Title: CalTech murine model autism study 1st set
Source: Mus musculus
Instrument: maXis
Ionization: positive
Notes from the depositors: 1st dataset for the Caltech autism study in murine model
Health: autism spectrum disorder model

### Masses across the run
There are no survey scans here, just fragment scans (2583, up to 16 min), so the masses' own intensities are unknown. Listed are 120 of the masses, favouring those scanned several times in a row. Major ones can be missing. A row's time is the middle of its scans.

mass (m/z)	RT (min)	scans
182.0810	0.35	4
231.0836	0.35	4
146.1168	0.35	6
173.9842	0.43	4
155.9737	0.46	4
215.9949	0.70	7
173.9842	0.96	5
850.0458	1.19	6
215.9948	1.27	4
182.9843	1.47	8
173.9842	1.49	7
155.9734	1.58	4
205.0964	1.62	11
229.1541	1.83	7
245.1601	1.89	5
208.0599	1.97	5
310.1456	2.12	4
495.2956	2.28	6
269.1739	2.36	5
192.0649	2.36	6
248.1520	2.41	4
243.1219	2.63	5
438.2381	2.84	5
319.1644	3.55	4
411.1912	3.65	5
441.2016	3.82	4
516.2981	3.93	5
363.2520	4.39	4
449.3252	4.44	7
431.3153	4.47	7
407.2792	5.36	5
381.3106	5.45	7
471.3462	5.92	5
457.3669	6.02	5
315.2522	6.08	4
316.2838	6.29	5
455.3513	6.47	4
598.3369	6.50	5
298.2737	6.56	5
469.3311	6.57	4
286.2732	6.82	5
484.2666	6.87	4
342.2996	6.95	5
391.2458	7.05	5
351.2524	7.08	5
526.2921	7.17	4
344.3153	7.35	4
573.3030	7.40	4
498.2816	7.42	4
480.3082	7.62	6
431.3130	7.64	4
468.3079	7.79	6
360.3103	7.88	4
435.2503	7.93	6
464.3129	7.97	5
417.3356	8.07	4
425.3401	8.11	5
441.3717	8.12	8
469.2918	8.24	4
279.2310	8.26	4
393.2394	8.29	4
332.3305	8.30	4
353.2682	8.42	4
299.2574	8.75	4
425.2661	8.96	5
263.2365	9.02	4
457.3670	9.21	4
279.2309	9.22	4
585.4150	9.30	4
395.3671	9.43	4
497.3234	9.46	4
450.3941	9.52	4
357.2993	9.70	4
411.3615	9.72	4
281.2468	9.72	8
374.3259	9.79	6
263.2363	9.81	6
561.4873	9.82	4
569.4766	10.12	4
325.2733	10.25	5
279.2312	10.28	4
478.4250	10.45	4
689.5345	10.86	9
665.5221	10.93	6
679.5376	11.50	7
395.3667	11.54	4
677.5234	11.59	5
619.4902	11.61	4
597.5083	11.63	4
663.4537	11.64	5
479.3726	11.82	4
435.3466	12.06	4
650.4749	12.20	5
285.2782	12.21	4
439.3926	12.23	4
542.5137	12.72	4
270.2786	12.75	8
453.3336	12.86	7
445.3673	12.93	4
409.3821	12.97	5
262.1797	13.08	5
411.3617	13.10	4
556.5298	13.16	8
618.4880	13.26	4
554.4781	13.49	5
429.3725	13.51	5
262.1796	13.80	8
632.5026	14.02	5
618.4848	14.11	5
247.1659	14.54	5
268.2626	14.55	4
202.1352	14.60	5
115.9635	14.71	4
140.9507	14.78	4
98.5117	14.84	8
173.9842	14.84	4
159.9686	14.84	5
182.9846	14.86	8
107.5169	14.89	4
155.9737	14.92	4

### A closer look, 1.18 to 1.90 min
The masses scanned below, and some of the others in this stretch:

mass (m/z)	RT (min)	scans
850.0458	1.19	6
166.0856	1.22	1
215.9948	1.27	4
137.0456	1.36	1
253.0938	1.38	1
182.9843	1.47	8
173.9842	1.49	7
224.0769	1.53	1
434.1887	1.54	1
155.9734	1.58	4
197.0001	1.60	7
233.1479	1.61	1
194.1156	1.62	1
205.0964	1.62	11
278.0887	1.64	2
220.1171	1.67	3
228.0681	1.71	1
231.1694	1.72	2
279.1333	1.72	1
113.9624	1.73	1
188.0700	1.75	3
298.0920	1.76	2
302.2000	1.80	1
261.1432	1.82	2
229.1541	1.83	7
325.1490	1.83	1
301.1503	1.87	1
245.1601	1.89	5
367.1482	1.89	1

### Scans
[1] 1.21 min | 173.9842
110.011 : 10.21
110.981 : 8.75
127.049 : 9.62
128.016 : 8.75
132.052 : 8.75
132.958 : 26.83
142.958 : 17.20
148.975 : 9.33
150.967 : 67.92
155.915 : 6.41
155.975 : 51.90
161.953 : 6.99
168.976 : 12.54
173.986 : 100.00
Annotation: Reads as inorganic or metal-containing ion. Confidence 0.80.

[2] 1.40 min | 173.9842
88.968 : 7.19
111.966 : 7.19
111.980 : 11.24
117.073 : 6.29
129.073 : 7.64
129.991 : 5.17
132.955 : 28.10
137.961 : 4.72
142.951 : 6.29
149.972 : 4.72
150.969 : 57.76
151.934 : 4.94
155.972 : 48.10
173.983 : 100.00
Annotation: Reads as inorganic or metal-containing ion. Confidence 0.80.

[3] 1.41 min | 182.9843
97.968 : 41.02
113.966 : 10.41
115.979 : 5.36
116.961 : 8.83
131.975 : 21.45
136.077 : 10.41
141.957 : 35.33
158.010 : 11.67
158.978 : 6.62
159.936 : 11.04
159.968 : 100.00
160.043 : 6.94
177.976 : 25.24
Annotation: Reads as inorganic or metal-containing ion. Confidence 0.80.

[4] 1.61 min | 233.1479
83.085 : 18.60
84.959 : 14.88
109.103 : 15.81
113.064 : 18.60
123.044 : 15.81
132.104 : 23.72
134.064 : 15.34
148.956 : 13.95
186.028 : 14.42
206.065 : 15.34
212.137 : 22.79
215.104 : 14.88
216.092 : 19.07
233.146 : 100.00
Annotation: By mass alone: 83.085 C6H11+.

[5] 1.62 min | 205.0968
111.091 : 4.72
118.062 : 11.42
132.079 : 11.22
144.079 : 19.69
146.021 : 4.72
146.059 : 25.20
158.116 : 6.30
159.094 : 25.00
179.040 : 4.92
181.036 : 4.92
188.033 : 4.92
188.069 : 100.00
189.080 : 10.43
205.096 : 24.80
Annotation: Likely Tryptophan, NC(Cc1c[nH]c2ccccc12)C(=O)O (C11H12N2O2, [M+H]+). Confidence 0.79. Class: Indoles and derivatives. This scan alone may not settle the call.
Possible structures for C11H12N2O2 [M+H]+ (probability):
- Tryptophan, NC(Cc1c[nH]c2ccccc12)C(=O)O (79%)
- other (21%)
Fragment ions:
- 132.079 C9H10N+ (piece *Cc1c[nH]c2ccccc12)
- 146.059 C9H8NO+ (C2H5NO lost)
- 188.069 C11H10NO2+ (NH3 lost)
- 205.096 C11H13N2O2+ precursor

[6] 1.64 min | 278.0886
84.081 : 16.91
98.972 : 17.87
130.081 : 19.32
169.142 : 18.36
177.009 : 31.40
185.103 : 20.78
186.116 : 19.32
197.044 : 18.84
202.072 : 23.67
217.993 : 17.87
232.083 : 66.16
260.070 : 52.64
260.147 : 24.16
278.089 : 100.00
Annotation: Mass differences fit CH2O2 to 232.083.

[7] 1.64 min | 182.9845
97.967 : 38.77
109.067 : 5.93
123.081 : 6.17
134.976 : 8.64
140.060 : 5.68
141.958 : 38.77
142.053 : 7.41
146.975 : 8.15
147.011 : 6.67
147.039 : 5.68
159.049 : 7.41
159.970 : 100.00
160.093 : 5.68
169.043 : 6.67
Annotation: Reads as inorganic or metal-containing ion. Confidence 0.80.

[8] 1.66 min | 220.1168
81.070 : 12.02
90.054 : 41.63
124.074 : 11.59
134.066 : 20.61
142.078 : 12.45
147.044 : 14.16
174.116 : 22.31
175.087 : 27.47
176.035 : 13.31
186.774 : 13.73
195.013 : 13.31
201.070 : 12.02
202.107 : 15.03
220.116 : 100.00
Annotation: Tentative composition C9H18NO5+. This scan alone may not settle the call. Much of the strong signal is not assigned to this ion.

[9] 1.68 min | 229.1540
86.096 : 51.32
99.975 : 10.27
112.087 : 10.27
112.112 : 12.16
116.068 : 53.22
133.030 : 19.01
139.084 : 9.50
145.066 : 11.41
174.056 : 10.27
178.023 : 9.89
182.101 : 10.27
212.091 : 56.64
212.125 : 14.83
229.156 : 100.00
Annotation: By mass alone: 112.112 C7H14N+, 86.096 C5H12N+.

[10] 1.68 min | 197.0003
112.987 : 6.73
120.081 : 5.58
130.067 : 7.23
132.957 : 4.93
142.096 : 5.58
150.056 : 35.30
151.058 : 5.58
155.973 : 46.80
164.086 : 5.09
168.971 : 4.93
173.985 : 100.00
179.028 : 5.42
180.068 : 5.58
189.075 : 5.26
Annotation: Reads as inorganic or metal-containing ion. Confidence 0.80.

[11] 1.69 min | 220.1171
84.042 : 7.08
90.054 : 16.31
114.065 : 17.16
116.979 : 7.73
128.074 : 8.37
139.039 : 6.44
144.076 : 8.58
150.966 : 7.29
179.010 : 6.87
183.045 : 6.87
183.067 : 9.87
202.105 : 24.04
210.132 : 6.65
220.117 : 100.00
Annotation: Composition C9H18NO5+; not identified further. This scan alone may not settle the call.

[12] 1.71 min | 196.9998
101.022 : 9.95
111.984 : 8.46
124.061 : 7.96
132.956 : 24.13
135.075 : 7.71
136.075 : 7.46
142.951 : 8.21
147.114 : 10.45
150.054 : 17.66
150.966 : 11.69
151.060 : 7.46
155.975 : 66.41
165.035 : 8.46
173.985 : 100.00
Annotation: Reads as inorganic or metal-containing ion. Confidence 0.80.

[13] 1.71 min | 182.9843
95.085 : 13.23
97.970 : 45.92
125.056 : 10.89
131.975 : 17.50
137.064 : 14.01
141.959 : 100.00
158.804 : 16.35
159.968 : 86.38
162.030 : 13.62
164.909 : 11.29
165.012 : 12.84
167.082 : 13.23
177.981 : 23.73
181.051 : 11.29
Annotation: Reads as inorganic or metal-containing ion. Confidence 0.80.

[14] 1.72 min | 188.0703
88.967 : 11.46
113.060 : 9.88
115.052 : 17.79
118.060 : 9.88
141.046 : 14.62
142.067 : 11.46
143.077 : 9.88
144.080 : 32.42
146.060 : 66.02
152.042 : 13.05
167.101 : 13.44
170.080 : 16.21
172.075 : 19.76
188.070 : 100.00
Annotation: Composition C11H10NO2+; not identified further.

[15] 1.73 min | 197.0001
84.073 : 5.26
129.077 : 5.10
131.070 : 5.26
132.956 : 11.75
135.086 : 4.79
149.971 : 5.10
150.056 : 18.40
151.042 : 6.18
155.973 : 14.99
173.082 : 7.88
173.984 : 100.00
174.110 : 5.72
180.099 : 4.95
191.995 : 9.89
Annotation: Reads as inorganic or metal-containing ion. This scan alone may not settle the call. Confidence 0.78.

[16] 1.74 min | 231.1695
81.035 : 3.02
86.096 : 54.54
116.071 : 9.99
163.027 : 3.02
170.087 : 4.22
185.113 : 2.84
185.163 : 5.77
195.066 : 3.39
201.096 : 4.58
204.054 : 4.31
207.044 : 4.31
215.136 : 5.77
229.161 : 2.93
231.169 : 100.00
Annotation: Ion C11H23N2O3+, likely [M+H]+ of C11H22N2O3; structure open. Confidence 0.84. Class: Carboxylic acids and derivatives.
Fragment ions:
- 86.096 C5H12N+
- 231.169 C11H23N2O3+ precursor

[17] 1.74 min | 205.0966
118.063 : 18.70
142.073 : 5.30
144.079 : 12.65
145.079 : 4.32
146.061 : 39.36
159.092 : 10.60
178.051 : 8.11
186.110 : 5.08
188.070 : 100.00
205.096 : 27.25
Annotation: Ion C11H13N2O2+, likely [M+H]+ of C11H12N2O2; structure open. This scan alone may not settle the call. Confidence 0.84.
Possible structures for C11H12N2O2 [M+H]+ (probability):
- Tryptophan, NC(Cc1c[nH]c2ccccc12)C(=O)O (23%)
- 2-(1H-indol-3-ylmethylamino)acetic acid, O=C(O)CNCc1c[nH]c2ccccc12 (5%)
- other (72%)
Fragment ions:
- 159.092 C10H11N2+ (CH2O2 lost)
- 188.070 C11H10NO2+ (NH3 lost)
- 205.096 C11H13N2O2+ precursor

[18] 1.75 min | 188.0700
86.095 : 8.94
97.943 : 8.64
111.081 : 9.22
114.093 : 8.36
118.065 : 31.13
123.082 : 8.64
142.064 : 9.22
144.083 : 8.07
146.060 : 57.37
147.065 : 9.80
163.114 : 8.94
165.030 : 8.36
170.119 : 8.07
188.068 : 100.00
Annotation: Composition C11H10NO2+; not identified further.

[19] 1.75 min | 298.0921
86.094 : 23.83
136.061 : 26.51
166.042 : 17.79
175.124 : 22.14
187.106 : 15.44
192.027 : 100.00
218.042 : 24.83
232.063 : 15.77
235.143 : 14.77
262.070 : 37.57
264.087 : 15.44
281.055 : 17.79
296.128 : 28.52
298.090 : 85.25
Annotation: Mass differences fit 2 H2O to 262.070. By mass alone: 136.061 C5H6N5+.

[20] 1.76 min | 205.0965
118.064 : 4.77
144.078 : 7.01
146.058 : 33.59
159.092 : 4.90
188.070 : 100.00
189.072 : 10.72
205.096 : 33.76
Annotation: C11H12N2O2, seen as [M+H]+. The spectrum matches Tryptophan, NC(Cc1c[nH]c2ccccc12)C(=O)O (MSI level 2). Could also be O=C(O)CNCc1c[nH]c2ccccc12. Class: Organoheterocyclic compounds > Indoles and derivatives.
Fragment ions:
- 118.064 C8H8N+ (C3H5NO2 lost)
- 159.092 C10H11N2+ (CH2O2 lost)
- 188.070 C11H10NO2+ (NH3 lost)
- 205.096 C11H13N2O2+ precursor

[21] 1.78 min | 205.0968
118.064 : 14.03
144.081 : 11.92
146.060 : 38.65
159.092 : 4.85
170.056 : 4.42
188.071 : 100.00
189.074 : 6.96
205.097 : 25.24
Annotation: [M+H]+, C11H12N2O2, NC(Cc1c[nH]c2ccccc12)C(=O)O, Tryptophan [level 2] Ambiguous: O=C(O)CNCc1c[nH]c2ccccc12 fits too. Compound class: Indoles and derivatives.
Fragment ions:
- 118.064 C8H8N+ (C3H5NO2 lost)
- 144.081 C10H10N+ (CH3NO2 lost)
- 146.060 C9H8NO+ (C2H5NO lost)
- 159.092 C10H11N2+ (CH2O2 lost)
- 205.097 C11H13N2O2+ precursor

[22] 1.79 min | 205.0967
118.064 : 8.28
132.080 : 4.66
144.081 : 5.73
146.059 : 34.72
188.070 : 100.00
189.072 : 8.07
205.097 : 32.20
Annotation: Neutral formula C11H12N2O2 ([M+H]+); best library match Tryptophan, SMILES NC(Cc1c[nH]c2ccccc12)C(=O)O. The spectrum does not separate it from O=C(O)CNCc1c[nH]c2ccccc12. (Organoheterocyclic compounds / Indoles and derivatives).
Fragment ions:
- 118.064 C8H8N+ (C3H5NO2 lost)
- 132.080 C9H10N+ (C2H3NO2 lost)
- 146.059 C9H8NO+ (C2H5NO lost)
- 188.070 C11H10NO2+ (NH3 lost)
- 205.097 C11H13N2O2+ precursor

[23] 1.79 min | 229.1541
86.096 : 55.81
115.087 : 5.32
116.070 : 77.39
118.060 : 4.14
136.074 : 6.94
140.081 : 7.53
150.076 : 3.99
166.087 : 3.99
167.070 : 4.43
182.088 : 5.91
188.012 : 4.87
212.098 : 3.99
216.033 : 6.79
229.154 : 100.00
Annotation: Ion C11H21N2O3+, likely [M+H]+ of C11H20N2O3; structure open. Confidence 0.96. Class: Carboxylic acids and derivatives.
Possible structures for C11H20N2O3 [M+H]+ (probability):
- H-Ile-Pro-OH, CCC(C)C(N)C(=O)N1CCCC1C(=O)O (14%)
- Leucylproline, CC(C)CC(N)C(=O)N1CCCC1C(=O)O (12%)
- other (74%)
Fragment ions:
- 86.096 C5H12N+
- 115.087 C5H11N2O+
- 116.070 C5H10NO2+
- 136.074 C8H10NO+
- 229.154 C11H21N2O3+ precursor

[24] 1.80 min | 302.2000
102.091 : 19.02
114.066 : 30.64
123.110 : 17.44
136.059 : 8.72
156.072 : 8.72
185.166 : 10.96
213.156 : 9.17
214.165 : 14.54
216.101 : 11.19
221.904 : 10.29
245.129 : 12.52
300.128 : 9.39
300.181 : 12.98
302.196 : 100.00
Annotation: By mass alone: 114.066 C4H8N3O+, 102.091 C5H12NO+.

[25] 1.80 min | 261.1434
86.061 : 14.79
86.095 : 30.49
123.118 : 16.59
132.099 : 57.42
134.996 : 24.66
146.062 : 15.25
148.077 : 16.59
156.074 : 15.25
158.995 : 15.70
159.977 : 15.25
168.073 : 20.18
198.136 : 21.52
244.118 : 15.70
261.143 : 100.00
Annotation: Composition C11H21N2O5+; not identified further. This scan alone may not settle the call.

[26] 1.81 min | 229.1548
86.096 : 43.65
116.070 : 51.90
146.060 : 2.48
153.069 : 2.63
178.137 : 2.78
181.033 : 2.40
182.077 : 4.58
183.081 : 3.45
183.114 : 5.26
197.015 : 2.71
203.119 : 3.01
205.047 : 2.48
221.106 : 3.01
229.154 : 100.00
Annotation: Ion C11H21N2O3+, likely [M+H]+ of C11H20N2O3; structure open. Confidence 0.85. Class: Carboxylic acids and derivatives.
Possible structures for C11H20N2O3 [M+H]+ (probability):
- H-Ile-Pro-OH, CCC(C)C(N)C(=O)N1CCCC1C(=O)O (15%)
- Leucylproline, CC(C)CC(N)C(=O)N1CCCC1C(=O)O (9%)
- other (76%)
Fragment ions:
- 86.096 C5H12N+
- 116.070 C5H10NO2+
- 229.154 C11H21N2O3+ precursor

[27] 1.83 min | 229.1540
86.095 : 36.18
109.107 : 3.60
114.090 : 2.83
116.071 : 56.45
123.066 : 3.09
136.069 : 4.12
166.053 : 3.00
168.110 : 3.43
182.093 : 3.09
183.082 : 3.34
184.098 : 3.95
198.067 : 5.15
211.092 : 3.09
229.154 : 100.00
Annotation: Ion C11H21N2O3+, likely [M+H]+ of C11H20N2O3; structure open. Confidence 0.87. Class: Carboxylic acids and derivatives.
Possible structures for C11H20N2O3 [M+H]+ (probability):
- H-Ile-Pro-OH, CCC(C)C(N)C(=O)N1CCCC1C(=O)O (14%)
- Leucylproline, CC(C)CC(N)C(=O)N1CCCC1C(=O)O (12%)
- other (74%)
Fragment ions:
- 86.095 C5H12N+
- 114.090 C6H12NO+
- 116.071 C5H10NO2+
- 229.154 C11H21N2O3+ precursor

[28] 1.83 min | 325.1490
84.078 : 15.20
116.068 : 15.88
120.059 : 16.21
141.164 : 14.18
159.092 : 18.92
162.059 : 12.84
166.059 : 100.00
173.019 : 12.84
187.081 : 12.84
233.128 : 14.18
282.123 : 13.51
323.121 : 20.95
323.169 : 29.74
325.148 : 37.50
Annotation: No annotation.

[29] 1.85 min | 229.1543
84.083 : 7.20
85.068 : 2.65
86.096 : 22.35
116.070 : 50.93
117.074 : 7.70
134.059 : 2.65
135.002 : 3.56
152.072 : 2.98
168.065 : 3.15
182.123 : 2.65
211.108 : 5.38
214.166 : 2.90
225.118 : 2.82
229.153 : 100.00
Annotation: Ion C11H21N2O3+, likely [M+H]+ of C11H20N2O3; structure open. Confidence 0.94. Class: Carboxylic acids and derivatives.
Possible structures for C11H20N2O3 [M+H]+ (probability):
- H-Ile-Pro-OH, CCC(C)C(N)C(=O)N1CCCC1C(=O)O (14%)
- Leucylproline, CC(C)CC(N)C(=O)N1CCCC1C(=O)O (7%)
- other (79%)
Fragment ions:
- 86.096 C5H12N+
- 116.070 C5H10NO2+
- 134.059 C8H8NO+
- 229.153 C11H21N2O3+ precursor

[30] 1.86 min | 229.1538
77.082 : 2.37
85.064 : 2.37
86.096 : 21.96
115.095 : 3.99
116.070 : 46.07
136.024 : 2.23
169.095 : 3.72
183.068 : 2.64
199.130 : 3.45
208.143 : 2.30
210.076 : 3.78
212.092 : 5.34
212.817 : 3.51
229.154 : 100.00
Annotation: Ion C11H21N2O3+, likely [M+H]+ of C11H20N2O3; structure open. Confidence 0.84. Class: Carboxylic acids and derivatives.
Possible structures for C11H20N2O3 [M+H]+ (probability):
- H-Ile-Pro-OH, CCC(C)C(N)C(=O)N1CCCC1C(=O)O (14%)
- Leucylproline, CC(C)CC(N)C(=O)N1CCCC1C(=O)O (12%)
- other (74%)
Fragment ions:
- 85.064 C5H9O+
- 86.096 C5H12N+
- 116.070 C5H10NO2+
- 229.154 C11H21N2O3+ precursor

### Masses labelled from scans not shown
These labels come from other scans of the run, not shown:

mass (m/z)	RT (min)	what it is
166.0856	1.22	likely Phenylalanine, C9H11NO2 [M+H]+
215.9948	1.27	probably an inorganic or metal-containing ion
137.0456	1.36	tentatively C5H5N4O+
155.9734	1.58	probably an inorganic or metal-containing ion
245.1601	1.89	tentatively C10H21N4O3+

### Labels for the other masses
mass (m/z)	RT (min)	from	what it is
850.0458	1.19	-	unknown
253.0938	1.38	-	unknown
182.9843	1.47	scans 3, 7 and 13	probably an inorganic or metal-containing ion
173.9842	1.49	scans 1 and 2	probably an inorganic or metal-containing ion
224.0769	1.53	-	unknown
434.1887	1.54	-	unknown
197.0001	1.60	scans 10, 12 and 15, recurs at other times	probably an inorganic or metal-containing ion (perhaps background, or a peak's tail)
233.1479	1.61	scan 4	unknown
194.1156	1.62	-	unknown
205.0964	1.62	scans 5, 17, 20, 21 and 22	likely Tryptophan, C11H12N2O2 [M+H]+
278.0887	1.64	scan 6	unknown
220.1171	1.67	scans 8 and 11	tentatively C9H18NO5+ (the spectrum may be mixed)
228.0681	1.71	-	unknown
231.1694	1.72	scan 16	probably C11H22N2O3 [M+H]+
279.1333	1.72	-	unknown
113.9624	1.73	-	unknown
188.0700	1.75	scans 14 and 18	probably C11H10NO2+
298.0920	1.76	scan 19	unknown
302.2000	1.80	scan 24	unknown
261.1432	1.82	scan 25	probably C11H21N2O5+
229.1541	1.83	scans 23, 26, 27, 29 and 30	probably C11H20N2O3 [M+H]+
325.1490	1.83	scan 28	unknown
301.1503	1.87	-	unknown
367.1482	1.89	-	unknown